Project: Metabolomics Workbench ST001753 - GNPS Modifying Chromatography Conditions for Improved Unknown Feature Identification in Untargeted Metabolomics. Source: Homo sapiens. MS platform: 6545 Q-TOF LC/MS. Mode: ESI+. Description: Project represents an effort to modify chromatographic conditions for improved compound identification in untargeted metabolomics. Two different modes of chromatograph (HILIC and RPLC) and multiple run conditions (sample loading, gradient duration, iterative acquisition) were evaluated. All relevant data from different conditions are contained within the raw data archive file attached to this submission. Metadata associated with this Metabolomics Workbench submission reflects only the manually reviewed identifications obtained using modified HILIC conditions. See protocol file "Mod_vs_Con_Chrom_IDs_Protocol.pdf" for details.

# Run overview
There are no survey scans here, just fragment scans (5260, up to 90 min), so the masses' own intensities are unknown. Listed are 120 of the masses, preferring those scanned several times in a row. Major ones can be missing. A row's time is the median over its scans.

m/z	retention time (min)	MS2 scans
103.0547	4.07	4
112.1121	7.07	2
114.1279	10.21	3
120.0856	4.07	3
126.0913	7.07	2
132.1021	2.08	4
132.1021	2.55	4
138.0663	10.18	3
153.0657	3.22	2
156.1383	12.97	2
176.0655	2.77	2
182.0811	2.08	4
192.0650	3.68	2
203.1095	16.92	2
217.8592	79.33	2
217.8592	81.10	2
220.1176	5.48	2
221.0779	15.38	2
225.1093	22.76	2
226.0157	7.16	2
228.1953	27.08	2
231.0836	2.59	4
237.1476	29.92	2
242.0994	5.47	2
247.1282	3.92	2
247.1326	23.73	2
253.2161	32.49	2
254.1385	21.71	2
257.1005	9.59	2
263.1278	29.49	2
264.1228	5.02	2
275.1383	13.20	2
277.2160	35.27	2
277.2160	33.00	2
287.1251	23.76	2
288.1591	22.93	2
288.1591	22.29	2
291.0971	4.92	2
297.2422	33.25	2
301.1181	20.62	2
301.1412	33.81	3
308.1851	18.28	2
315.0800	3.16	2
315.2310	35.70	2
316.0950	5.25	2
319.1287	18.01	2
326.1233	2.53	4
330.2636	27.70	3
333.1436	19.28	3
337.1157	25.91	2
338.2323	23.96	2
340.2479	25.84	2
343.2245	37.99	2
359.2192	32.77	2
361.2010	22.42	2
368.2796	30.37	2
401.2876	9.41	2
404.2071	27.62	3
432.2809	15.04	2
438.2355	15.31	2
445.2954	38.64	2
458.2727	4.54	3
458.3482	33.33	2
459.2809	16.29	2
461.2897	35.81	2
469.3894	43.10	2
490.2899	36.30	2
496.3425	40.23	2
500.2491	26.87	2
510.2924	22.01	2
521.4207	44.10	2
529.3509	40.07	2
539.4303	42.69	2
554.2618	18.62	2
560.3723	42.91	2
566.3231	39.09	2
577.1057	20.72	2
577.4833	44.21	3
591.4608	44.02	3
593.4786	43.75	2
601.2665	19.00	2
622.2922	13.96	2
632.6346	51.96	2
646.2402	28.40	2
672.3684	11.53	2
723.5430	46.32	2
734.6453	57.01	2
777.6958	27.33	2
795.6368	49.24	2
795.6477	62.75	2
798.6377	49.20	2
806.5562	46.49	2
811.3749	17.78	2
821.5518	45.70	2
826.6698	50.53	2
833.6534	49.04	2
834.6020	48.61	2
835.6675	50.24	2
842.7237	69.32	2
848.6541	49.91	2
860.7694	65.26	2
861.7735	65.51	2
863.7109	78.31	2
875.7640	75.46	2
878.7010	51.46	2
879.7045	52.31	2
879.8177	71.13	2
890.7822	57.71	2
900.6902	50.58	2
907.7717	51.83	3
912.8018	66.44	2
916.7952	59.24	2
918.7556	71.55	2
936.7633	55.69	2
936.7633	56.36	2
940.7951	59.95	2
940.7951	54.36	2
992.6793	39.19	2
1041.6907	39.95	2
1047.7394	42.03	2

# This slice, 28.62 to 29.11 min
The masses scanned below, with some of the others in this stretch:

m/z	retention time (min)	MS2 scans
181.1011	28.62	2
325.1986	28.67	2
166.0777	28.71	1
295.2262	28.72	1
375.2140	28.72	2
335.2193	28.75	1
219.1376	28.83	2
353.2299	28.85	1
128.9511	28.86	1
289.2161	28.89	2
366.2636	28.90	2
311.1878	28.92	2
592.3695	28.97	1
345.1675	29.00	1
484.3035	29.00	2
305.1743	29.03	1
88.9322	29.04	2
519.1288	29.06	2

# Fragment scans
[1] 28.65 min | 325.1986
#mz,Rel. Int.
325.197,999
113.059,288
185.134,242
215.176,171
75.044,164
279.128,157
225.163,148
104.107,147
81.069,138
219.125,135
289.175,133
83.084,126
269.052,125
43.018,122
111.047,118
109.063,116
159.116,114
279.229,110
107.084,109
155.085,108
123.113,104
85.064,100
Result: By mass alone: 159.116 C12H15+, 155.085 C12H11+, 113.059 C6H9O2+, 104.107 C5H14NO+, 81.069 C6H9+, 75.044 C3H7O2+, 43.018 C2H3O+. Often a marker: 104.107 (choline); isomers are possible. No formula scored well. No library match.

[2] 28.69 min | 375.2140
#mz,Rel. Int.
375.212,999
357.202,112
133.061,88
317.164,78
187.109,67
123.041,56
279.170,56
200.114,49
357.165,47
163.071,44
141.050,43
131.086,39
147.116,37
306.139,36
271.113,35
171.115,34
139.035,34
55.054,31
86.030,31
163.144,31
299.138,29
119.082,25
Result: Likely formula C20H32O5 ([M+Na]+, ion C20H32NaO5+).

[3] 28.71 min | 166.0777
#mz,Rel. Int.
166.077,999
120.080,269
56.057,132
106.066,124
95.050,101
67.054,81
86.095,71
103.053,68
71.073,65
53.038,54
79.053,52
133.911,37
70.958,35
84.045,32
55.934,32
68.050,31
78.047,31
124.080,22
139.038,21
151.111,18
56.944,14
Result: No formula scored well. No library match.

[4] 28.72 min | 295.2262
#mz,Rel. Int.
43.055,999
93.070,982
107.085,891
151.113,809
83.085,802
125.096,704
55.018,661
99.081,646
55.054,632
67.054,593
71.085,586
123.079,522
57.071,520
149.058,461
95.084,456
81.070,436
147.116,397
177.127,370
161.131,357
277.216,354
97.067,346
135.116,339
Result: Probably FA 18:3;O, C18H30O3, as [M+H]+.
Peak assignments:
  m/z 277.216 C18H29O2+ loss of H2O
  m/z 177.127 C12H17O+ loss of C6H14O2
  m/z 147.116 C11H15+ loss of C7H16O3
  m/z 135.116 C10H15+ loss of C8H16O3
  m/z 125.096 C8H13O+ loss of C10H18O2
  m/z 107.085 C8H11+ loss of C10H20O3
  m/z 99.081 C6H11O+ loss of C12H20O2
  m/z 95.084 C7H11+
  m/z 93.070 C7H9+
  m/z 83.085 C6H11+
  m/z 81.070 C6H9+
  m/z 71.085 C5H11+
  m/z 67.054 C5H7+
  m/z 57.071 C4H9+
  m/z 55.054 C4H7+
  m/z 55.018 C3H3O+
  m/z 43.055 C3H7+

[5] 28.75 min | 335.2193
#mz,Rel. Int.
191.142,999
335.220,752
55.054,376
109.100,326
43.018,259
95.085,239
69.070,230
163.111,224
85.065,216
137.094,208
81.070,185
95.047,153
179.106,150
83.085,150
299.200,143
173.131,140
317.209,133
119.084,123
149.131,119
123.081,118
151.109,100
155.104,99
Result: The ion is C20H31O4+.
Peak assignments:
  m/z 335.220 C20H31O4+ (precursor)
  m/z 317.209 C20H29O3+ loss of H2O
  m/z 299.200 C20H27O2+ loss of 2 H2O
  m/z 191.142 C13H19O+ loss of C7H12O3
  m/z 179.106 C11H15O2+ loss of C9H16O2
  m/z 173.131 C13H17+ loss of C7H14O4
  m/z 163.111 C11H15O+ loss of C9H16O3
  m/z 123.081 C8H11O+
  m/z 109.100 C8H13+
  m/z 95.085 C7H11+
  m/z 85.065 C5H9O+
  m/z 83.085 C6H11+
  m/z 81.070 C6H9+
  m/z 69.070 C5H9+
  m/z 55.054 C4H7+
  m/z 43.018 C2H3O+

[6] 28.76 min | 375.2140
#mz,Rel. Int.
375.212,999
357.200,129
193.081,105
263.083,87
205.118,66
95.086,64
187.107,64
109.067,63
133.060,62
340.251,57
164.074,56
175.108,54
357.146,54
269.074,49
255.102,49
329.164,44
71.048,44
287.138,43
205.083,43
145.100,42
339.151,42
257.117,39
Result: Tentative composition C20H32NaO5+.

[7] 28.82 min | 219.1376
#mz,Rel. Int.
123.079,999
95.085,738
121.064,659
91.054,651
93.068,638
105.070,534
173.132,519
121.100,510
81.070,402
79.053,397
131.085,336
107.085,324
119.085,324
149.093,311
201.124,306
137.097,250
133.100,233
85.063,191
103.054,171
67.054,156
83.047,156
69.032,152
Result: The ion is C14H19O2+.
Peak assignments:
  m/z 173.132 C13H17+ loss of CH2O2
  m/z 133.100 C10H13+ loss of C4H6O2
  m/z 131.085 C10H11+ loss of C4H8O2
  m/z 123.079 C8H11O+ loss of C6H8O
  m/z 121.100 C9H13+ loss of C5H6O2
  m/z 121.064 C8H9O+ loss of C6H10O
  m/z 119.085 C9H11+ loss of C5H8O2
  m/z 107.085 C8H11+ loss of C6H8O2
  m/z 105.070 C8H9+ loss of C6H10O2
  m/z 103.054 C8H7+ loss of C6H12O2
  m/z 95.085 C7H11+ loss of C7H8O2
  m/z 91.054 C7H7+ loss of C7H12O2
  m/z 81.070 C6H9+ loss of C8H10O2
  m/z 79.053 C6H7+ loss of C8H12O2
  m/z 67.054 C5H7+ loss of C9H12O2

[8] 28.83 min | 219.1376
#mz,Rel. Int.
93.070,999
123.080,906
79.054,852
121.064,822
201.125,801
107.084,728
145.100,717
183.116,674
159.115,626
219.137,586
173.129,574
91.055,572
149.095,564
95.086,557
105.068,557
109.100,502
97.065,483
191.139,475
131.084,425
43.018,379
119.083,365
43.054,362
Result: The ion is C14H19O2+. This scan alone may not settle the call.
Peak assignments:
  m/z 219.137 C14H19O2+ (precursor)
  m/z 183.116 C14H15+ loss of 2 H2O
  m/z 149.095 C10H13O+ loss of C4H6O
  m/z 145.100 C11H13+ loss of C3H6O2
  m/z 131.084 C10H11+ loss of C4H8O2
  m/z 123.080 C8H11O+ loss of C6H8O
  m/z 121.064 C8H9O+ loss of C6H10O
  m/z 109.100 C8H13+ loss of C6H6O2
  m/z 107.084 C8H11+ loss of C6H8O2
  m/z 97.065 C6H9O+ loss of C8H10O
  m/z 95.086 C7H11+ loss of C7H8O2
  m/z 93.070 C7H9+ loss of C7H10O2
  m/z 91.055 C7H7+ loss of C7H12O2
  m/z 79.054 C6H7+ loss of C8H12O2
  m/z 43.054 C3H7+ loss of C11H12O2
  m/z 43.018 C2H3O+ loss of C12H16O

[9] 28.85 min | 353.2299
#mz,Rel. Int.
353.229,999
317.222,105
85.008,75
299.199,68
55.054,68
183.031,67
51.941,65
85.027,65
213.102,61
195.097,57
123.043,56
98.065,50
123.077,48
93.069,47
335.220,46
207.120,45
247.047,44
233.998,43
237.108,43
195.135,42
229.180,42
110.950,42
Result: By mass alone: 93.069 C7H9+, 85.027 C4H5O2+, 55.054 C4H7+. No formula scored well. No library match.

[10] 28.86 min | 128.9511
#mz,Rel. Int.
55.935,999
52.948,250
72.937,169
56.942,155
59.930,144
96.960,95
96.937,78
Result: Reads as inorganic or metal-containing ion.

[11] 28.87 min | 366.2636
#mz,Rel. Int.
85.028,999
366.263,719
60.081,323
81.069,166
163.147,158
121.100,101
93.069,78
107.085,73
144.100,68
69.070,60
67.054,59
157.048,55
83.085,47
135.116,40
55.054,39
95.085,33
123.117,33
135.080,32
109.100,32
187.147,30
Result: The ion is C21H36NO4+. Likely class: Fatty Acyls.
Peak assignments:
  m/z 366.263 C21H36NO4+ (precursor)
  m/z 163.147 C12H19+
  m/z 157.048 C7H9O4+
  m/z 107.085 C8H11+
  m/z 93.069 C7H9+
  m/z 85.028 C4H5O2+
  m/z 83.085 C6H11+
  m/z 81.069 C6H9+
  m/z 69.070 C5H9+
  m/z 67.054 C5H7+
  m/z 60.081 C3H10N+

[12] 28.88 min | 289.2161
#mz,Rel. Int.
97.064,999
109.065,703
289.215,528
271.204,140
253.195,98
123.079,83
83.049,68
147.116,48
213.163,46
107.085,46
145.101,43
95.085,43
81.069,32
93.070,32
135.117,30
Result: Neutral formula C19H28O2 ([M+H]+); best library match Testosterone, SMILES CC12CCC(=O)C=C1CCC1C2CCC2(C)C(O)CCC12.
Peak assignments:
  m/z 289.215 C19H29O2+ (precursor)
  m/z 271.204 C19H27O+ loss of H2O
  m/z 253.195 C19H25+ loss of 2 H2O
  m/z 213.163 C16H21+ loss of C3H8O2
  m/z 147.116 C11H15+ loss of C8H14O2
  m/z 145.101 C11H13+ loss of C8H16O2
  m/z 135.117 C10H15+ loss of C9H14O2
  m/z 123.079 C8H11O+ loss of C11H18O
  m/z 109.065 C7H9O+ loss of C12H20O
  m/z 107.085 C8H11+ loss of C11H18O2
  m/z 97.064 C6H9O+ loss of C13H20O
  m/z 95.085 C7H11+ loss of C12H18O2
  m/z 93.070 C7H9+ loss of C12H20O2
  m/z 83.049 C5H7O+
  m/z 81.069 C6H9+

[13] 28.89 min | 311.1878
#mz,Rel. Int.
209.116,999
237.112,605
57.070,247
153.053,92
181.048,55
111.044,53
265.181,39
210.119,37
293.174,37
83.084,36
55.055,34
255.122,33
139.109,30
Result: By mass alone: 111.044 C6H7O2+, 57.070 C4H9+. No formula scored well. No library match.

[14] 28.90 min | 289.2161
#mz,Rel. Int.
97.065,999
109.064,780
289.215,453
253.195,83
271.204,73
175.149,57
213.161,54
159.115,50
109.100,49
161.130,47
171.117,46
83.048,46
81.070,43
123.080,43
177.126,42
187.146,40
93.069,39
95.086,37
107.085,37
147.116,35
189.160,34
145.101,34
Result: [M+H]+ of C19H28O2; best candidate, uncertain: Testosterone, CC12CCC(=O)C=C1CCC1C2CCC2(C)C(O)CCC12. Likely class: Steroids and steroid derivatives.
Structure candidates for C19H28O2 [M+H]+, most likely first:
  0.63 Testosterone, CC12CCC(=O)C=C1CCC1C2CCC2(C)C(O)CCC12
  0.04 CC1CC2C(CCC3=CC(=O)CCC32C)C2CCC(O)C12
  0.33 other
Peak assignments:
  m/z 289.215 C19H29O2+ (precursor)
  m/z 271.204 C19H27O+ loss of H2O
  m/z 253.195 C19H25+ loss of 2 H2O
  m/z 175.149 C13H19+ loss of C6H10O2
  m/z 171.117 C13H15+ loss of C6H14O2
  m/z 123.080 C8H11O+ loss of C11H18O
  m/z 109.100 C8H13+ loss of C11H16O2
  m/z 109.064 C7H9O+ loss of C12H20O
  m/z 97.065 C6H9O+ loss of C13H20O
  m/z 83.048 C5H7O+
  m/z 81.070 C6H9+

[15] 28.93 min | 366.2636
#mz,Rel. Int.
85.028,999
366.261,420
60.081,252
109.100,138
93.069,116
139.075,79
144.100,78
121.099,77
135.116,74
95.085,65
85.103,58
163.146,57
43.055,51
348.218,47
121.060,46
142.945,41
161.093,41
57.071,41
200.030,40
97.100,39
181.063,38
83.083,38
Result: Candidate ion formulas, none certain: C21H36NO4+, score 0.75. If C21H36NO4+: assigned product ions: 139.075 C8H11O2+, 135.116 C10H15+, 95.085 C7H11+, 93.069 C7H9+, 85.028 C4H5O2+, 60.081 C3H10N+, 57.071 C4H9+, 43.055 C3H7+. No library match.

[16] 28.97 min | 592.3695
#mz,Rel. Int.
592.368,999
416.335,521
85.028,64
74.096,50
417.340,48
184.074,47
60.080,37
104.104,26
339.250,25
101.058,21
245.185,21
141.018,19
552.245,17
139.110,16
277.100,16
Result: Mass differences fit C6H8O6 to 416.335. By mass alone: 85.028 C4H5O2+, 74.096 C4H12N+, 60.080 C3H10N+. No formula scored well. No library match.

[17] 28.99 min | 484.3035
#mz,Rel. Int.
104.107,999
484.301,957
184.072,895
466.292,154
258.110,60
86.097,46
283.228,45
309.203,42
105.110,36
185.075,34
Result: Tentatively the lipid LPC 14:0;O (C22H46NO8P, [M+H]+).
Peak assignments:
  m/z 484.301 C22H47NO8P+ (precursor)
  m/z 466.292 C22H45NO7P+ loss of H2O
  m/z 258.110 C8H21NO6P+
  m/z 184.072 C5H15NO4P+
  m/z 104.107 C5H14NO+
  m/z 86.097 C5H12N+

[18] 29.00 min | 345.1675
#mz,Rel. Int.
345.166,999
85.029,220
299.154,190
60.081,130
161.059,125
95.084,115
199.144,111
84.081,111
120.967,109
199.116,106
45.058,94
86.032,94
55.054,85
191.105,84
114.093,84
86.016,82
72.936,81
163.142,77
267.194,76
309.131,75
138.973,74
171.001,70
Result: By mass alone: 85.029 C4H5O2+, 84.081 C5H10N+, 60.081 C3H10N+, 55.054 C4H7+. Often a marker: 85.029 (the acylcarnitine marker), 84.081 (lysine or pipecolate immonium); isomers are possible. No formula scored well. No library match.

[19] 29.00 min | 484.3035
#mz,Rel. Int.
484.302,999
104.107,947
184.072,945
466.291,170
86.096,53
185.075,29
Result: Tentatively the lipid LPC 14:0;O (C22H46NO8P, [M+H]+).
Peak assignments:
  m/z 484.302 C22H47NO8P+ (precursor)
  m/z 466.291 C22H45NO7P+ loss of H2O
  m/z 184.072 C5H15NO4P+
  m/z 104.107 C5H14NO+
  m/z 86.096 C5H12N+

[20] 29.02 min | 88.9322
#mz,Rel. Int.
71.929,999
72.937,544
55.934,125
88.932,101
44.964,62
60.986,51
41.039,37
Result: Reads as inorganic or metal-containing ion.

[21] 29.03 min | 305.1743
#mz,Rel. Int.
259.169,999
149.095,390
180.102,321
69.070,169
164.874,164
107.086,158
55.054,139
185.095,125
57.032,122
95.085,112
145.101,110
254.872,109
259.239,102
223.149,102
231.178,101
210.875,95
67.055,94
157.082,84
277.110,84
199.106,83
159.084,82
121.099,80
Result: The ion is C18H25O4+.
Peak assignments:
  m/z 259.169 C17H23O2+ loss of CH2O2
  m/z 185.095 C13H13O+ loss of C5H12O3
  m/z 149.095 C10H13O+ loss of C8H12O3
  m/z 145.101 C11H13+ loss of C7H12O4
  m/z 107.086 C8H11+ loss of C10H14O4
  m/z 95.085 C7H11+
  m/z 69.070 C5H9+
  m/z 67.055 C5H7+
  m/z 57.032 C3H5O+
  m/z 55.054 C4H7+

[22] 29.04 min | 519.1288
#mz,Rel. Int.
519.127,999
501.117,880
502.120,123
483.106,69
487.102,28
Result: Likely formula C28H22O10 ([M+H]+, ion C28H23O10+).
Structure candidates for C28H22O10 [M+H]+, most likely first:
  0.16 Aschernaphthopyrone a, CC1Cc2cc3c(-c4c(O)cc(O)c5c(O)c6c(cc45)CC(C)OC6=O)c(O)cc(O)c3c(O)c2C(=O)O1
  0.13 Aschernaphthopyrone b, CC1Cc2cc3cc(O)c(-c4c(O)cc5cc6c(c(O)c5c4O)C(=O)OC(C)C6)c(O)c3c(O)c2C(=O)O1
  0.71 other
Peak assignments:
  m/z 519.127 C28H23O10+ (precursor)
  m/z 501.117 C28H21O9+ loss of H2O
  m/z 483.106 C28H19O8+ loss of 2 H2O

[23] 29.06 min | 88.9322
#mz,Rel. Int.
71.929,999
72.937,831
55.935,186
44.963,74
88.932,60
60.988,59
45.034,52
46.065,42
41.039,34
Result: Reads as inorganic or metal-containing ion.

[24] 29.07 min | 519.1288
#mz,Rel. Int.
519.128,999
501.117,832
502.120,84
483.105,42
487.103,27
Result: Likely formula C28H22O10 ([M+H]+, ion C28H23O10+).
Structure candidates for C28H22O10 [M+H]+, most likely first:
  0.16 Aschernaphthopyrone a, CC1Cc2cc3c(-c4c(O)cc(O)c5c(O)c6c(cc45)CC(C)OC6=O)c(O)cc(O)c3c(O)c2C(=O)O1
  0.13 Aschernaphthopyrone b, CC1Cc2cc3cc(O)c(-c4c(O)cc5cc6c(c(O)c5c4O)C(=O)OC(C)C6)c(O)c3c(O)c2C(=O)O1
  0.71 other
Peak assignments:
  m/z 519.128 C28H23O10+ (precursor)
  m/z 501.117 C28H21O9+ loss of H2O
  m/z 483.105 C28H19O8+ loss of 2 H2O

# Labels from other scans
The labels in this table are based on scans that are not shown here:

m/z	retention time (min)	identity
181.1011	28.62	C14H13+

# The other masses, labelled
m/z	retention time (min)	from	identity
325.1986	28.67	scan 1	unknown
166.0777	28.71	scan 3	unknown
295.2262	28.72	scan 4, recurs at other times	likely FA 18:3;O, C18H30O3 [M+H]+ (perhaps background, or a peak's tail)
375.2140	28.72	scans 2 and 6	probably C20H32O5 [M+Na]+
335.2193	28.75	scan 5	C20H31O4+
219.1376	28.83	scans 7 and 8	C14H19O2+
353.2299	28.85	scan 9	unknown
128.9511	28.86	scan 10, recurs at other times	probably an inorganic or metal-containing ion (perhaps background, or a peak's tail)
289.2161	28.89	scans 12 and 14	putatively Testosterone, C19H28O2 [M+H]+
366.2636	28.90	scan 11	C21H36NO4+
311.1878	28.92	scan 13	unknown
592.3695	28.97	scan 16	unknown
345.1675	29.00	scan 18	unknown
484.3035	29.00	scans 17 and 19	tentatively LPC 14:0;O, C22H46NO8P [M+H]+
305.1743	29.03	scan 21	C18H25O4+
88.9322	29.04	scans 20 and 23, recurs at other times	probably an inorganic or metal-containing ion (perhaps background, or a peak's tail)
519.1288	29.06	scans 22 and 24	probably C28H22O10 [M+H]+